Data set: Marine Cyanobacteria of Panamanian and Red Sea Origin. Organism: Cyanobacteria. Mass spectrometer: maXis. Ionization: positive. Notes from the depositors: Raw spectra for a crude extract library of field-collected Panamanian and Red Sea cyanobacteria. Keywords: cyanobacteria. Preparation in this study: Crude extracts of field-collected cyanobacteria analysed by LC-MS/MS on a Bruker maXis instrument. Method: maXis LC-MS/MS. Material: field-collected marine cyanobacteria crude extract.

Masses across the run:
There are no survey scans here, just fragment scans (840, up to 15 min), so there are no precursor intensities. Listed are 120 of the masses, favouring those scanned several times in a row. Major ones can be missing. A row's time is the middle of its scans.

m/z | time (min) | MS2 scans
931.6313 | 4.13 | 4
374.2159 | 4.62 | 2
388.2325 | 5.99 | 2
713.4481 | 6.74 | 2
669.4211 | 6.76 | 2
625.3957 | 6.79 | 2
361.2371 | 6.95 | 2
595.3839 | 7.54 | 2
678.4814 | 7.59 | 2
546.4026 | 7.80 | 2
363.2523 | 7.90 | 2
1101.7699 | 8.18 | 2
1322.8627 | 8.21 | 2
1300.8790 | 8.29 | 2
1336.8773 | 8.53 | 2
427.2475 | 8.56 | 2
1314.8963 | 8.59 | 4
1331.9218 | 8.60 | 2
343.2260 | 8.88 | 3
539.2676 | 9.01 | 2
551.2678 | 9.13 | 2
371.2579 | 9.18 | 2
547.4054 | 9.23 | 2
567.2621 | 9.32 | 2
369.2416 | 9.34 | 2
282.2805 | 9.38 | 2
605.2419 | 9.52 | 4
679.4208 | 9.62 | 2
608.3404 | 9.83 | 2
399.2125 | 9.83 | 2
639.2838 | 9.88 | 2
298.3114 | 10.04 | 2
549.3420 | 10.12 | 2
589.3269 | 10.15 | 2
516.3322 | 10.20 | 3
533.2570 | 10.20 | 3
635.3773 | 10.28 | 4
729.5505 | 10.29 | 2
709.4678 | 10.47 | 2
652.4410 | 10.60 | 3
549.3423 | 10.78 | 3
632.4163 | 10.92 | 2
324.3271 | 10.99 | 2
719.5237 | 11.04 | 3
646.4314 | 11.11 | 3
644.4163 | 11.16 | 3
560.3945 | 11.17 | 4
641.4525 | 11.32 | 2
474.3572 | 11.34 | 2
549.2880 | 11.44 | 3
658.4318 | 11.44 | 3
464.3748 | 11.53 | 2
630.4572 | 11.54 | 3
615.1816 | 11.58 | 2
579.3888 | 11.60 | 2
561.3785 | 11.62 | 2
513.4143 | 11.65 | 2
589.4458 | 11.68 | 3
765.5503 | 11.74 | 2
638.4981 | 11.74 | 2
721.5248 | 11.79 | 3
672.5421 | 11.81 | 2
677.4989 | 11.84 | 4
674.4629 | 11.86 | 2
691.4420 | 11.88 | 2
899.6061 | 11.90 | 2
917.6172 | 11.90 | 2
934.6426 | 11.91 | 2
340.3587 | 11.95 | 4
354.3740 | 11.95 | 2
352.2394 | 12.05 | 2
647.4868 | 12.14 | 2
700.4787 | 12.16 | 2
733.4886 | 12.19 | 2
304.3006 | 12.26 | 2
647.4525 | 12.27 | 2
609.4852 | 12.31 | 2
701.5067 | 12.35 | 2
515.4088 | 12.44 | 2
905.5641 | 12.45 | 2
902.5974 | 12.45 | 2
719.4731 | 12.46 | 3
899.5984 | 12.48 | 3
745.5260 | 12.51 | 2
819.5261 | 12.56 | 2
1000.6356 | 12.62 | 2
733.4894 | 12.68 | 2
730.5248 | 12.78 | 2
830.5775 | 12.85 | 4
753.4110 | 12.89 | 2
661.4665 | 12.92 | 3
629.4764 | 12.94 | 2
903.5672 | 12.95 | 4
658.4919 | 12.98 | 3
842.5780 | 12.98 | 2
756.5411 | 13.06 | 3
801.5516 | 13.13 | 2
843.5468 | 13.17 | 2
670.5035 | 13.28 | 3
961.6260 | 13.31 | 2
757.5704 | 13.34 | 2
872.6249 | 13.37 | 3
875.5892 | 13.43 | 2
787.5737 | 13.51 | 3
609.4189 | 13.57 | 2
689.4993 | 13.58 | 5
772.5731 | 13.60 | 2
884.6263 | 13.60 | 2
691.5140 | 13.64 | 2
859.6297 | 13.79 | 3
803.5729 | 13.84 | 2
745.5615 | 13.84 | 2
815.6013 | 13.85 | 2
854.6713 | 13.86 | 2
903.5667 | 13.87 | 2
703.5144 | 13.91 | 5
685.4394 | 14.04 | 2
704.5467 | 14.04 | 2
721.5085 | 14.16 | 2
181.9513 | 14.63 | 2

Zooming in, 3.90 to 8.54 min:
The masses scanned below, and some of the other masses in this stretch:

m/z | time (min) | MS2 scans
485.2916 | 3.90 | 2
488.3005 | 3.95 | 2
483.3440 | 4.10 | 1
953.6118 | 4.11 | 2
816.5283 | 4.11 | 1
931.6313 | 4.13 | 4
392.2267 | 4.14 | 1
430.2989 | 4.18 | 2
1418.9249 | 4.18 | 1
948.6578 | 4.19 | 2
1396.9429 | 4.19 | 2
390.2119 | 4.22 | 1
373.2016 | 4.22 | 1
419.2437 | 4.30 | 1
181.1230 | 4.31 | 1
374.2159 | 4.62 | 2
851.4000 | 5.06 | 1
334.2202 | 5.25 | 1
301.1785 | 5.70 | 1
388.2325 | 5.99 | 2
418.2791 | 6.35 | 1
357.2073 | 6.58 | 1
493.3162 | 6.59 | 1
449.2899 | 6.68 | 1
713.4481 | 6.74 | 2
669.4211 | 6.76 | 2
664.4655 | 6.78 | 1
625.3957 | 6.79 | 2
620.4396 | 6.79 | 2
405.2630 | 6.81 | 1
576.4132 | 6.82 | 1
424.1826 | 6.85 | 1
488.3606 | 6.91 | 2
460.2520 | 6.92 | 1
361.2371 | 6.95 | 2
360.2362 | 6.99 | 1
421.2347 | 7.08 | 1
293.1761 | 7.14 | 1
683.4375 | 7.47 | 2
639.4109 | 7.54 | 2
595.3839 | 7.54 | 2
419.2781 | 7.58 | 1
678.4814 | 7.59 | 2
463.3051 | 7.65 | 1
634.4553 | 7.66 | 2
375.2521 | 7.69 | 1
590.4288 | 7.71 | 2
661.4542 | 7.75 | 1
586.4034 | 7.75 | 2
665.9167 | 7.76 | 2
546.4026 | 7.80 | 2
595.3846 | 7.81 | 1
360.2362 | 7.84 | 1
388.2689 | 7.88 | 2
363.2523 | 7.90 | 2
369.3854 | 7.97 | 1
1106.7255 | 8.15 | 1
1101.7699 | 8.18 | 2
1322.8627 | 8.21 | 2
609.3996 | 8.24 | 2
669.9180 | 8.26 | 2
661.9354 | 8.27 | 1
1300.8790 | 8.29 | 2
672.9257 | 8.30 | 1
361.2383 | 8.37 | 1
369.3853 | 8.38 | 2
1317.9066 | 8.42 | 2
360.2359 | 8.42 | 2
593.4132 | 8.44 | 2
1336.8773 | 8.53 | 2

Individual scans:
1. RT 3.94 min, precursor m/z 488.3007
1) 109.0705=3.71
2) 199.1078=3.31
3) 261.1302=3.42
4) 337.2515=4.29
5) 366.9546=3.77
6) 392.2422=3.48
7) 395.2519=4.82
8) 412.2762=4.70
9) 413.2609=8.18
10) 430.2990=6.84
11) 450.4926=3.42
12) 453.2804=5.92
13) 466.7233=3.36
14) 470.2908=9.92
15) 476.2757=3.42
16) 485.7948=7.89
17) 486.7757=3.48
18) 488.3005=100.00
Tentative composition C26H43NNaO6+. This scan alone may not settle the call.
Peak formulas, by exact mass: 199.1078 C12H16NaO+; 395.2519 C24H36NaO3+; 430.2990 C26H40NO4+; 470.2908 C26H41NNaO5+; 488.3005 C26H43NNaO6+ (precursor)

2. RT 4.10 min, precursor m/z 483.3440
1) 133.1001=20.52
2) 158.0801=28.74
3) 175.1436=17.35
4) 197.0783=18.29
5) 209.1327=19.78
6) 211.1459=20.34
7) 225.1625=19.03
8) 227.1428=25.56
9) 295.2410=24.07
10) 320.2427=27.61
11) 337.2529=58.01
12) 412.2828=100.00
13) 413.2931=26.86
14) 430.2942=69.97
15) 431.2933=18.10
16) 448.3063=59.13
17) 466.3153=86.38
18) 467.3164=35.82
glycocholic acid, CC(CCC(=O)NCC(=O)O)C1CCC2C3C(O)CC4CC(O)CCC4(C)C3CC(O)C12C or a close isomer (C26H43NO6, [M+NH4]+). Class: Steroids and steroid derivatives.
Peak formulas, by exact mass: 133.1001 C10H13+; 158.0801 C7H12NO3+; 175.1436 C8H19N2O2+; 197.0783 C5H13N2O6+; 209.1327 C16H17+; 227.1428 C16H19O+; 295.2410 C17H31N2O2+; 320.2427 C16H34NO5+; 337.2529 C24H33O+; 412.2828 C26H38NO3+; 430.2942 C26H40NO4+; 431.2933 C25H39N2O4+; 448.3063 C26H42NO5+; 466.3153 C26H44NO6+
Structure candidates for C26H43NO6 [M+NH4]+, most likely first: glycocholic acid, CC(CCC(=O)NCC(=O)O)C1CCC2C3C(O)CC4CC(O)CCC4(C)C3CC(O)C12C 0.43; CC(CCC(=O)NCC(=O)O)C1CCC2C3(O)CCC4CC(O)CCC4(C)C3CC(O)C12C 0.07; CC(CCC(=O)NCC(=O)O)C1CCC2C3CC(O)C4CC(O)CCC4(C)C3CC(O)C12C 0.04; other 0.46

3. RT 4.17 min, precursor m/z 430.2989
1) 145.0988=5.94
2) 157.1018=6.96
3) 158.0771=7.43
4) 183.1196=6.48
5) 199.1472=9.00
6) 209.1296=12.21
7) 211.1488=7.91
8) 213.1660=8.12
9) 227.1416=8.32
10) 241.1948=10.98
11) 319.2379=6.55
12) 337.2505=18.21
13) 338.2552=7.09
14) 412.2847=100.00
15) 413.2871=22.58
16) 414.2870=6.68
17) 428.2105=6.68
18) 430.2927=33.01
Elutes with scan 2, and the two masses fit one molecule, C26H43NO6, as [M+NH4]+ there and [M+H-2H2O]+ here. Tentatively glycocholic acid, CC(CCC(=O)NCC(=O)O)C1CCC2C3C(O)CC4CC(O)CCC4(C)C3CC(O)C12C (C26H43NO6, [M+H-2H2O]+). Class: Steroids and steroid derivatives.
Peak formulas, by exact mass: 157.1018 C12H13+; 199.1472 C15H19+; 211.1488 C16H19+; 213.1660 C16H21+; 227.1416 C16H19O+; 241.1948 C18H25+; 337.2505 C24H33O+; 412.2847 C26H38NO3+; 430.2927 C26H40NO4+ (precursor)
Structure candidates for C26H43NO6 [M+H-2H2O]+, most likely first: glycocholic acid, CC(CCC(=O)NCC(=O)O)C1CCC2C3C(O)CC4CC(O)CCC4(C)C3CC(O)C12C 0.62; CC(CCC(=O)NCC(=O)O)C1CCC2C3(O)CCC4CC(O)CCC4(C)C3CC(O)C12C 0.03; other 0.35

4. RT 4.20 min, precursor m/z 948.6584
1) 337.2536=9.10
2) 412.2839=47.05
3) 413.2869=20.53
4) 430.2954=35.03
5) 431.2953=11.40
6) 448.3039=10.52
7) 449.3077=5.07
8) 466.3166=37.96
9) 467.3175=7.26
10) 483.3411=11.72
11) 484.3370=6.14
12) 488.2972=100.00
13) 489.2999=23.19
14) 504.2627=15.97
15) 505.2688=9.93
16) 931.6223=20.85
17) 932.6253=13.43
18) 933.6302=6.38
Tentative composition C52H90N3O12+. This ion alone may not settle the call.
Peak formulas, by exact mass: 337.2536 C24H33O+; 931.6223 C52H87N2O12+; 932.6253 C51H86N3O12+

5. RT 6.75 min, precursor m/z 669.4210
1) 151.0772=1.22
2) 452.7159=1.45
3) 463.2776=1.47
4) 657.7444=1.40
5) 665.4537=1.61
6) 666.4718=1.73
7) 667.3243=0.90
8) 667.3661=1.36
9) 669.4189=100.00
Composition C34H62NaO11+; not identified further. This ion alone may not settle the call.

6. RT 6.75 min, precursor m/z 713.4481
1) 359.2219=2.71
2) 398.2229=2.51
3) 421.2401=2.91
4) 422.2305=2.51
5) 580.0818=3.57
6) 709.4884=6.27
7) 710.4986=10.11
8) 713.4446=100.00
Tentative composition C36H66NaO12+. This ion alone may not settle the call.

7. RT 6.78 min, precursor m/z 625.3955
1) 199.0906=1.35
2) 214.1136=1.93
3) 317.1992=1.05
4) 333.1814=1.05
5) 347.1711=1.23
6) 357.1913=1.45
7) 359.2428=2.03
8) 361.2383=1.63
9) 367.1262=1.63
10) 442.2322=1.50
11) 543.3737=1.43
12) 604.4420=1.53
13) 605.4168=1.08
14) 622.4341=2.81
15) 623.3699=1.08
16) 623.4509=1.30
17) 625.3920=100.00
Composition C32H58NaO10+; not identified further. This ion alone may not settle the call.

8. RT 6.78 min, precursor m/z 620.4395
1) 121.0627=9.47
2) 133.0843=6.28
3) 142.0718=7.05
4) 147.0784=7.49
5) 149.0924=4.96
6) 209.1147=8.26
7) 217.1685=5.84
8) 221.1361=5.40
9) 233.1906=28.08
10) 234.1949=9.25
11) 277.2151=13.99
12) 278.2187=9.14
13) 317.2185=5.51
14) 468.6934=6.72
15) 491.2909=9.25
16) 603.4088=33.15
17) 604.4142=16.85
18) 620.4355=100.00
Tentatively Igepal CA, CC(C)(C)CC(C)(C)c1ccc(OCCOCCOCCOCCOCCOCCOCCOCCOCCO)cc1 (C32H58O10, [M+NH4]+). Class: Benzene and substituted derivatives.
Peak formulas, by exact mass: 133.0843 C6H13O3+; 221.1361 C10H21O5+; 233.1906 C16H25O+; 277.2151 C18H29O2+; 491.2909 C24H43O10+; 603.4088 C32H59O10+; 620.4355 C32H62NO10+ (precursor)
Structure candidates for C32H58O10 [M+NH4]+, most likely first: Igepal CA, CC(C)(C)CC(C)(C)c1ccc(OCCOCCOCCOCCOCCOCCOCCOCCOCCO)cc1 0.56; CCCCCCCCc1ccc(OCCOCCOCCOCCOCCOCCOCCOCCOCCO)cc1 0.13; other 0.31

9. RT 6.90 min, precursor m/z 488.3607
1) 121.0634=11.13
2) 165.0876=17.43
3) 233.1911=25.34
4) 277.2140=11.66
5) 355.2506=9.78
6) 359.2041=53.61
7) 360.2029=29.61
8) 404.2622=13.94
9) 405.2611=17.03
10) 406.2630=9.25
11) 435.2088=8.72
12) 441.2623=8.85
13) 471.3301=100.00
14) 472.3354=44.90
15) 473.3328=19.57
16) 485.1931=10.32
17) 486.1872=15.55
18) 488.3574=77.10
Tentative composition C26H50NO7+. This scan alone may not settle the call.
Peak formulas, by exact mass: 121.0634 C8H9O+; 233.1911 C16H25O+; 359.2041 C18H31O7+; 360.2029 C17H30NO7+; 404.2622 C20H38NO7+; 471.3301 C26H47O7+; 488.3574 C26H50NO7+ (precursor)

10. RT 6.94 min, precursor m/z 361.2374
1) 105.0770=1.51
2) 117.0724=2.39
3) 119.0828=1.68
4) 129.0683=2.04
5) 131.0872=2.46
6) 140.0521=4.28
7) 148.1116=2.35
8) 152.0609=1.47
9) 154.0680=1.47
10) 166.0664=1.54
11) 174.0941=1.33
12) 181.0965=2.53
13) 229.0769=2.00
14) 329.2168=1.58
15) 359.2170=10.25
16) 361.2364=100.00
Tentative composition C22H34NOS+. The selected precursor is its M+1 isotope peak.

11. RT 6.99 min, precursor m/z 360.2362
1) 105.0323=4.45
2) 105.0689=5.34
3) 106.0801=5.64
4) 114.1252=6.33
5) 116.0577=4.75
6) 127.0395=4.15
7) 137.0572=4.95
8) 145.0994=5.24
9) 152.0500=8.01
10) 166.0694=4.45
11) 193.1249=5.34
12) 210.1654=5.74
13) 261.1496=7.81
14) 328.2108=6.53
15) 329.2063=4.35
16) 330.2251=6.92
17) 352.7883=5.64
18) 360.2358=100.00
C22H34NOS+; most likely C22H33NOS as [M+H]+. No structure assigned.

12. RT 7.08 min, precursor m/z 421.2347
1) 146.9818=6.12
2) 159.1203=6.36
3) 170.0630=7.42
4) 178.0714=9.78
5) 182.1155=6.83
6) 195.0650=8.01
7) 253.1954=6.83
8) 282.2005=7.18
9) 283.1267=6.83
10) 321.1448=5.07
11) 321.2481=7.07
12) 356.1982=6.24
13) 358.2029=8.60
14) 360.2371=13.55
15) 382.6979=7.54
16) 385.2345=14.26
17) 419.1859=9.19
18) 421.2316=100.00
Composition C18H39NaO7P+; not identified further. This scan alone may not settle the call.

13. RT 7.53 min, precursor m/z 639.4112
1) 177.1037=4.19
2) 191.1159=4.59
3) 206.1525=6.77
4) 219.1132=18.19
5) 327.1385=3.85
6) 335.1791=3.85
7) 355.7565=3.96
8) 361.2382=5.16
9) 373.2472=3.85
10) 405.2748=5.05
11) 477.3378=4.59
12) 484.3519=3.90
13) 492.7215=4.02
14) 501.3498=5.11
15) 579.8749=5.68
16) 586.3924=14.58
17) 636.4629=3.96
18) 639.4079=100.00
Tentative composition C33H60NaO10+. This ion alone may not settle the call.

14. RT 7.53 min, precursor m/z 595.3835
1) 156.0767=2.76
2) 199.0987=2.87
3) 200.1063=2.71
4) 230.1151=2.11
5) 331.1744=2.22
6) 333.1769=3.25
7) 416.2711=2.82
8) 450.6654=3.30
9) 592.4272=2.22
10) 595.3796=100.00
Tentative composition C31H56NaO9+. This ion alone may not settle the call.
Peak formulas, by exact mass: 199.0987 C10H15O4+; 595.3796 C31H56NaO9+ (precursor)

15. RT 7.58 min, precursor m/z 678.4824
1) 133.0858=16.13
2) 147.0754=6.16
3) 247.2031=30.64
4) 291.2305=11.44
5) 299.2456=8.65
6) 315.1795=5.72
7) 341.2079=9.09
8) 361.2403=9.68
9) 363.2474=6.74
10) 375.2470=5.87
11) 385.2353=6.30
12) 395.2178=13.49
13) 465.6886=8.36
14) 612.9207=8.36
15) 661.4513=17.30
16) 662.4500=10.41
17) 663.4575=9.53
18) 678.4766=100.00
Tentative composition C35H68NO11+.
Peak formulas, by exact mass: 133.0858 C6H13O3+; 247.2031 C17H27O+; 291.2305 C19H31O2+; 315.1795 C16H27O6+; 341.2079 C22H29O3+; 661.4513 C35H65O11+; 662.4500 C34H64NO11+; 678.4766 C35H68NO11+ (precursor)

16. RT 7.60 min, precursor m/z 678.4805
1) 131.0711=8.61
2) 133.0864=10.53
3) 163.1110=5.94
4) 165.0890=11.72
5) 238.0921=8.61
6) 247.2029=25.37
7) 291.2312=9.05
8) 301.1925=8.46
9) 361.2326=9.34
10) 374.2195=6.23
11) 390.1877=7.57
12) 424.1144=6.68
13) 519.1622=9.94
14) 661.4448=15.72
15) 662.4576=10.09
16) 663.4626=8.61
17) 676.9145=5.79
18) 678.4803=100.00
Tentative composition C35H68NO11+.
Peak formulas, by exact mass: 131.0711 C6H11O3+; 133.0864 C6H13O3+; 163.1110 C11H15O+; 238.0921 C8H16NO7+; 247.2029 C17H27O+; 291.2312 C19H31O2+; 301.1925 C23H25+; 374.2195 C18H32NO7+; 661.4448 C35H65O11+; 678.4803 C35H68NO11+ (precursor)

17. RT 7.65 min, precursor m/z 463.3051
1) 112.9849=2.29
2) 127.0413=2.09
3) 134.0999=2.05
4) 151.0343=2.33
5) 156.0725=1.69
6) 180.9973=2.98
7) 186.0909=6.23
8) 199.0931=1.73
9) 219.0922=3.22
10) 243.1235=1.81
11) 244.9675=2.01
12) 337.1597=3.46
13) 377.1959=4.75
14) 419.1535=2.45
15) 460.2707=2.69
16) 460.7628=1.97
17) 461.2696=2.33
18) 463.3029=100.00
Likely C=CC(=C)CCC1(C)C(C)CC(OC)C23C(=CC(OC(=O)C(C)CC)CC12)C(OC)OC3O (C27H42O6, [M+H]+).

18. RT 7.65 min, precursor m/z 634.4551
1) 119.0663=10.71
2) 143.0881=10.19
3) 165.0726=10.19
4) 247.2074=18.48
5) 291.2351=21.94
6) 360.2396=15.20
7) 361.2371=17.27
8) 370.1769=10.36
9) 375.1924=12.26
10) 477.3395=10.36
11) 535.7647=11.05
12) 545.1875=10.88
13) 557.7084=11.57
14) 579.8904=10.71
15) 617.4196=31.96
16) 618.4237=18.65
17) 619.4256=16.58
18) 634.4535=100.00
Tentative composition C33H64NO10+. This scan alone may not settle the call.
Peak formulas, by exact mass: 247.2074 C17H27O+; 291.2351 C19H31O2+; 360.2396 C18H34NO6+; 477.3395 C25H49O8+; 617.4196 C33H61O10+; 618.4237 C32H60NO10+; 634.4535 C33H64NO10+ (precursor)

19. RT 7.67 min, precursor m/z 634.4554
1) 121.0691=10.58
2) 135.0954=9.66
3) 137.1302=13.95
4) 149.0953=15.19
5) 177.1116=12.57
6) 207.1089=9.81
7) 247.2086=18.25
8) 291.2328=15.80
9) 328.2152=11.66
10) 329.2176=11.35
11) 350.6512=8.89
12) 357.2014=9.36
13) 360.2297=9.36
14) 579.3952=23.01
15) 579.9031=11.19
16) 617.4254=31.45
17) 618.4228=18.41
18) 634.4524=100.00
Tentative composition C33H64NO10+.
Peak formulas, by exact mass: 149.0953 C10H13O+; 177.1116 C8H17O4+; 247.2086 C17H27O+; 291.2328 C19H31O2+; 328.2152 C17H30NO5+; 617.4254 C33H61O10+; 618.4228 C32H60NO10+; 634.4524 C33H64NO10+ (precursor)

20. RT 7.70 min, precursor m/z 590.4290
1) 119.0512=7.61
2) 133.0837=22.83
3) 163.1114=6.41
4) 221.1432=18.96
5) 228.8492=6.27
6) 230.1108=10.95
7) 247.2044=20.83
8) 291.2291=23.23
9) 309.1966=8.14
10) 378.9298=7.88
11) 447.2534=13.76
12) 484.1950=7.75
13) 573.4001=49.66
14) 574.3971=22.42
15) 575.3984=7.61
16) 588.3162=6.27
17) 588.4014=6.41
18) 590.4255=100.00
Tentative composition C31H60NO9+.
Peak formulas, by exact mass: 163.1114 C11H15O+; 247.2044 C17H27O+; 291.2291 C19H31O2+; 573.4001 C31H57O9+; 574.3971 C30H56NO9+; 590.4255 C31H60NO9+ (precursor)

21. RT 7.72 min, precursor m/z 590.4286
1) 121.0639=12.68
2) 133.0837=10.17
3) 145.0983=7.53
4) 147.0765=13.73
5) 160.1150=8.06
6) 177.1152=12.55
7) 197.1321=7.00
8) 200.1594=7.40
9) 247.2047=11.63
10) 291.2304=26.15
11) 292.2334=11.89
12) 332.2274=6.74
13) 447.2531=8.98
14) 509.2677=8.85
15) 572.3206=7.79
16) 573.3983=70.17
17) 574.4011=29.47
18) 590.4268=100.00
Tentative composition C31H60NO9+. This scan alone may not settle the call.
Peak formulas, by exact mass: 121.0639 C8H9O+; 197.1321 C15H17+; 247.2047 C17H27O+; 291.2304 C19H31O2+; 573.3983 C31H57O9+

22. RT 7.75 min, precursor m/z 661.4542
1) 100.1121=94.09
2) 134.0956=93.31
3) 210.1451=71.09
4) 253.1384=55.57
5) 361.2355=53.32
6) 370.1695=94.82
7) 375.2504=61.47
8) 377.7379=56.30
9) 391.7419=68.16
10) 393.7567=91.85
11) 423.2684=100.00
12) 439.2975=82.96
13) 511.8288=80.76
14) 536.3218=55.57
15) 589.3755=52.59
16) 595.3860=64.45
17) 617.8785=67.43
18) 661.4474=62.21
Tentative composition C35H65O11+. This ion alone may not settle the call. Much of the strong signal is not assigned to this ion.

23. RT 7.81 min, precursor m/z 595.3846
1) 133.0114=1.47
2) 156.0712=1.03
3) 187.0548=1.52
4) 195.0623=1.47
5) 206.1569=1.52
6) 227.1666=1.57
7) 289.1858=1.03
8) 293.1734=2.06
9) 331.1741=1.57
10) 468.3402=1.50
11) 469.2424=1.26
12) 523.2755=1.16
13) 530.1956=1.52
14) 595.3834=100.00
Tentatively CCCCCCCCCc1ccc(OCCOCCOCCOCCOCCOCCOCCOCCO)cc1 (C31H56O9, [M+Na]+). This ion alone may not settle the call.
Peak formulas, by exact mass: 195.0623 C8H12NaO4+; 227.1666 C13H23O3+; 469.2424 C22H38NaO9+; 595.3834 C31H56NaO9+ (precursor)

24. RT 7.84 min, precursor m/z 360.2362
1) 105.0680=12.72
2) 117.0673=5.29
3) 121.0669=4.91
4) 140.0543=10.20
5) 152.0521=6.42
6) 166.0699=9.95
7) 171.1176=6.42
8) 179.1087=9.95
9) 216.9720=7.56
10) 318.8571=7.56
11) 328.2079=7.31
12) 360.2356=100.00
C22H34NOS+; most likely C22H33NOS as [M+H]+. No structure assigned.
Peak formulas, by exact mass: 105.0680 C8H9+; 121.0669 C5H13OS+; 140.0543 C7H10NS+; 152.0521 C8H10NS+; 166.0699 C9H12NS+; 171.1176 C13H15+; 328.2079 C21H30NS+; 360.2356 C22H34NOS+ (precursor)
Structure candidates for C22H33NOS [M+H]+, most likely first: Curacin D, C=CCC(CCC=CC=CCCC=CC1CSC(C2CC2C)=N1)OC 0.47; C=CCC(CCC(C)=CC=CCCC=CC1CSC(C2CC2)=N1)OC 0.14; C=CCC(O)CCC(C)=CC=CCCC=CC1CSC(C2CC2C)=N1 0.09; other 0.30

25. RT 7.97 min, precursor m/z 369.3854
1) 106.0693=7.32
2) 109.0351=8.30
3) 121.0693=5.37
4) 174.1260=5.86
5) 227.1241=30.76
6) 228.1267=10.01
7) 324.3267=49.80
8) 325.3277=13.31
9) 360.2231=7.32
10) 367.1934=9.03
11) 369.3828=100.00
Tentative composition C23H49N2O+.

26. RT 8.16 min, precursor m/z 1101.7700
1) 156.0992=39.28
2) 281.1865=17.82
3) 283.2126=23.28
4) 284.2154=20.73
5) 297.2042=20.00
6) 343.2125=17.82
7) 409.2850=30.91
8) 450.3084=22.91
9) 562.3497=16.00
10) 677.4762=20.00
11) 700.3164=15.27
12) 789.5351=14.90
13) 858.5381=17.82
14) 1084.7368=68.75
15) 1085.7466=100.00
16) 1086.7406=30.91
Tentative composition C54H116N2NaO14P2+. This ion alone may not settle the call.
Peak formulas, by exact mass: 156.0992 C6H15NNaO2+; 1085.7466 C53H112N2NaO14P2+

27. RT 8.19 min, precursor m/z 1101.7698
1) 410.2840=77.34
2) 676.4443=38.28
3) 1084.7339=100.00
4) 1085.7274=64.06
Tentative composition C54H116N2NaO14P2+. This ion alone may not settle the call.

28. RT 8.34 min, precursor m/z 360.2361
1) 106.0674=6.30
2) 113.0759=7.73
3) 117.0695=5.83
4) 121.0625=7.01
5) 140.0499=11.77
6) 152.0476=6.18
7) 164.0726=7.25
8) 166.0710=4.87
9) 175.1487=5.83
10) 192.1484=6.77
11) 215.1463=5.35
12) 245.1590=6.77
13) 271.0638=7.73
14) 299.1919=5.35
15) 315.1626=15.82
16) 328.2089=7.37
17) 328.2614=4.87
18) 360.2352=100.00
Tentative composition C22H34NOS+.

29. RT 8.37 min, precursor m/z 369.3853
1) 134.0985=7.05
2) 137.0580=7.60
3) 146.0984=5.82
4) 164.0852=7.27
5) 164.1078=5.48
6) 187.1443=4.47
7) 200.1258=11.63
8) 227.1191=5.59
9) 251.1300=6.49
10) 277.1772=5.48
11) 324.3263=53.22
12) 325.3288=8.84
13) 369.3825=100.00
Tentative composition C23H49N2O+.

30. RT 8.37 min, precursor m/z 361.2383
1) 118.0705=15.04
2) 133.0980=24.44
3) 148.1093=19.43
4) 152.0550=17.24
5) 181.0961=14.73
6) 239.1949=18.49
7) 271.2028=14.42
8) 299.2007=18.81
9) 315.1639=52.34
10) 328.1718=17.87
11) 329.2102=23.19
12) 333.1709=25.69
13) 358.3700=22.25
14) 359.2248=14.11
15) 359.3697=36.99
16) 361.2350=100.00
Tentative composition C22H34NOS+. The selected precursor is its M+1 isotope peak.

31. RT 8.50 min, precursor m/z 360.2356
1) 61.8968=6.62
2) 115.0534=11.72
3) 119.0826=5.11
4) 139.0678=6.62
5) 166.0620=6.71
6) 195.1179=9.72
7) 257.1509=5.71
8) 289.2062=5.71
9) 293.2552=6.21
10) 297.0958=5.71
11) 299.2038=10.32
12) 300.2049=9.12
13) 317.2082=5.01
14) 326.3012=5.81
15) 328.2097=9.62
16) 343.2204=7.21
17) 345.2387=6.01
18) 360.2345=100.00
Tentative composition C22H34NOS+. This scan alone may not settle the call.

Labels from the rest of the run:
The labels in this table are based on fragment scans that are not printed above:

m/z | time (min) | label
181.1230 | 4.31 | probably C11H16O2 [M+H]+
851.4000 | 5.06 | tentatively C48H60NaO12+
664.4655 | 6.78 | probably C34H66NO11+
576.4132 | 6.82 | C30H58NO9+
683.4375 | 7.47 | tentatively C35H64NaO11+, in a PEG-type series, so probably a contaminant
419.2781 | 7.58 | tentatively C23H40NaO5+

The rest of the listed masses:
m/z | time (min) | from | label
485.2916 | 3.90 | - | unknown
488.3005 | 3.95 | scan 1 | tentatively C26H43NNaO6+
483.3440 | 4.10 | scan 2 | glycocholic acid or an isomer, C26H43NO6 [M+NH4]+
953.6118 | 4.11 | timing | probably [2M+Na]+ of the molecule that gives 483.3440 (glycocholic acid or an isomer)
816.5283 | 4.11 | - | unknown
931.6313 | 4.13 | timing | probably [2M+H]+ of the molecule that gives 483.3440 (glycocholic acid or an isomer)
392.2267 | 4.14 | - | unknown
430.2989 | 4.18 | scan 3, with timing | probably [M+H-2H2O]+ of the molecule that gives 483.3440 (glycocholic acid or an isomer)
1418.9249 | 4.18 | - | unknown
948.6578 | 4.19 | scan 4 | tentatively C52H90N3O12+
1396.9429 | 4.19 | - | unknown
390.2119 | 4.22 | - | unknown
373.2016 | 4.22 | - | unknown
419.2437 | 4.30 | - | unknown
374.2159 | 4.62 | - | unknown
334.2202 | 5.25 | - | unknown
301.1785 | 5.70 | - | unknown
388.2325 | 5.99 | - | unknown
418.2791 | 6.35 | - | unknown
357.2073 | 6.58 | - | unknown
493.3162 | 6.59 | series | probably a PEG-type polymer or detergent, one of a series with steps of C2H4O
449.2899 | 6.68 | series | probably a PEG-type polymer or detergent, one of a series with steps of C2H4O
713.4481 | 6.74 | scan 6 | tentatively C36H66NaO12+
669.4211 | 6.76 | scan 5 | probably C34H62NaO11+
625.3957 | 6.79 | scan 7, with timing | probably [M+Na]+ of the molecule that gives 620.4396 (tentatively Igepal CA), usually a lab contaminant
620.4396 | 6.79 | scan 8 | tentatively Igepal CA, C32H58O10 [M+NH4]+, usually a lab contaminant
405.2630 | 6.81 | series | probably a PEG-type polymer or detergent, one of a series with steps of C2H4O
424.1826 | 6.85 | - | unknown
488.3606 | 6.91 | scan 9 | tentatively C26H50NO7+
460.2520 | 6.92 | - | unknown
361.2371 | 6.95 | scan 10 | perhaps an isotope peak of C22H34NOS+, in a PEG-type series, so probably a contaminant
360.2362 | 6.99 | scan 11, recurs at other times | probably C22H33NOS [M+H]+ (perhaps background, or a peak's tail)
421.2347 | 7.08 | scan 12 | probably C18H39NaO7P+
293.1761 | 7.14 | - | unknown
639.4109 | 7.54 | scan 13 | tentatively C33H60NaO10+, in a PEG-type series, so probably a contaminant
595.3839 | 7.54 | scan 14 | tentatively C31H56NaO9+, in a PEG-type series, so probably a contaminant
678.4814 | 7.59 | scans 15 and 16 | tentatively C35H68NO11+, in a PEG-type series, so probably a contaminant
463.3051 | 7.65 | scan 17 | likely C=CC(=C)CCC1(C)C(C)CC(OC)C23C(=CC(OC(=O)C(C)CC)CC12)C(OC)OC3O, C27H42O6 [M+H]+
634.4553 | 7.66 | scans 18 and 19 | tentatively C33H64NO10+, in a PEG-type series, so probably a contaminant
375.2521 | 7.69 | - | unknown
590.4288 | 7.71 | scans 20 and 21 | tentatively C31H60NO9+, in a PEG-type series, so probably a contaminant
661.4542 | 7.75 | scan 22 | tentatively C35H65O11+ (the spectrum may be mixed)
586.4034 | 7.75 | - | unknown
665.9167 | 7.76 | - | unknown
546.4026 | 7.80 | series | probably a PEG-type polymer or detergent, one of a series with steps of C2H4O
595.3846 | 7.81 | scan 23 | tentatively CCCCCCCCCc1ccc(OCCOCCOCCOCCOCCOCCOCCOCCO)cc1, C31H56O9 [M+Na]+, usually a lab contaminant
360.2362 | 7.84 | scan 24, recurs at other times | probably C22H33NOS [M+H]+ (perhaps background, or a peak's tail)
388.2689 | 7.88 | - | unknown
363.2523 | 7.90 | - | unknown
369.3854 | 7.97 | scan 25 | tentatively C23H49N2O+
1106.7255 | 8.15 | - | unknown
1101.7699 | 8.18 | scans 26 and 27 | tentatively C54H116N2NaO14P2+
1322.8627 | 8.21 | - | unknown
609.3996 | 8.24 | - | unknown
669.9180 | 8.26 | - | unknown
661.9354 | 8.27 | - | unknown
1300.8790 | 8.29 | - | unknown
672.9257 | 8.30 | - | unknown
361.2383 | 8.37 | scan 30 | perhaps an isotope peak of C22H34NOS+
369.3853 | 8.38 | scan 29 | tentatively C23H49N2O+
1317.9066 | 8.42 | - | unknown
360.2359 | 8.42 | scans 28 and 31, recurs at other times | tentatively C22H34NOS+ (perhaps background, or a peak's tail)
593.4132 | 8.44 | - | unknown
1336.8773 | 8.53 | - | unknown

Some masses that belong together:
- At 4.10 min, 4 masses probably come from one molecule, glycocholic acid or an isomer (C26H43NO6): 483.3440 [M+NH4]+, 430.2989 [M+H-2H2O]+, 931.6313 [2M+H]+ and 953.6118 [2M+Na]+.
- At 6.79 min, 2 masses probably come from one molecule, tentatively Igepal CA (C32H58O10), usually a lab contaminant: 620.4396 [M+NH4]+ and 625.3957 [M+Na]+.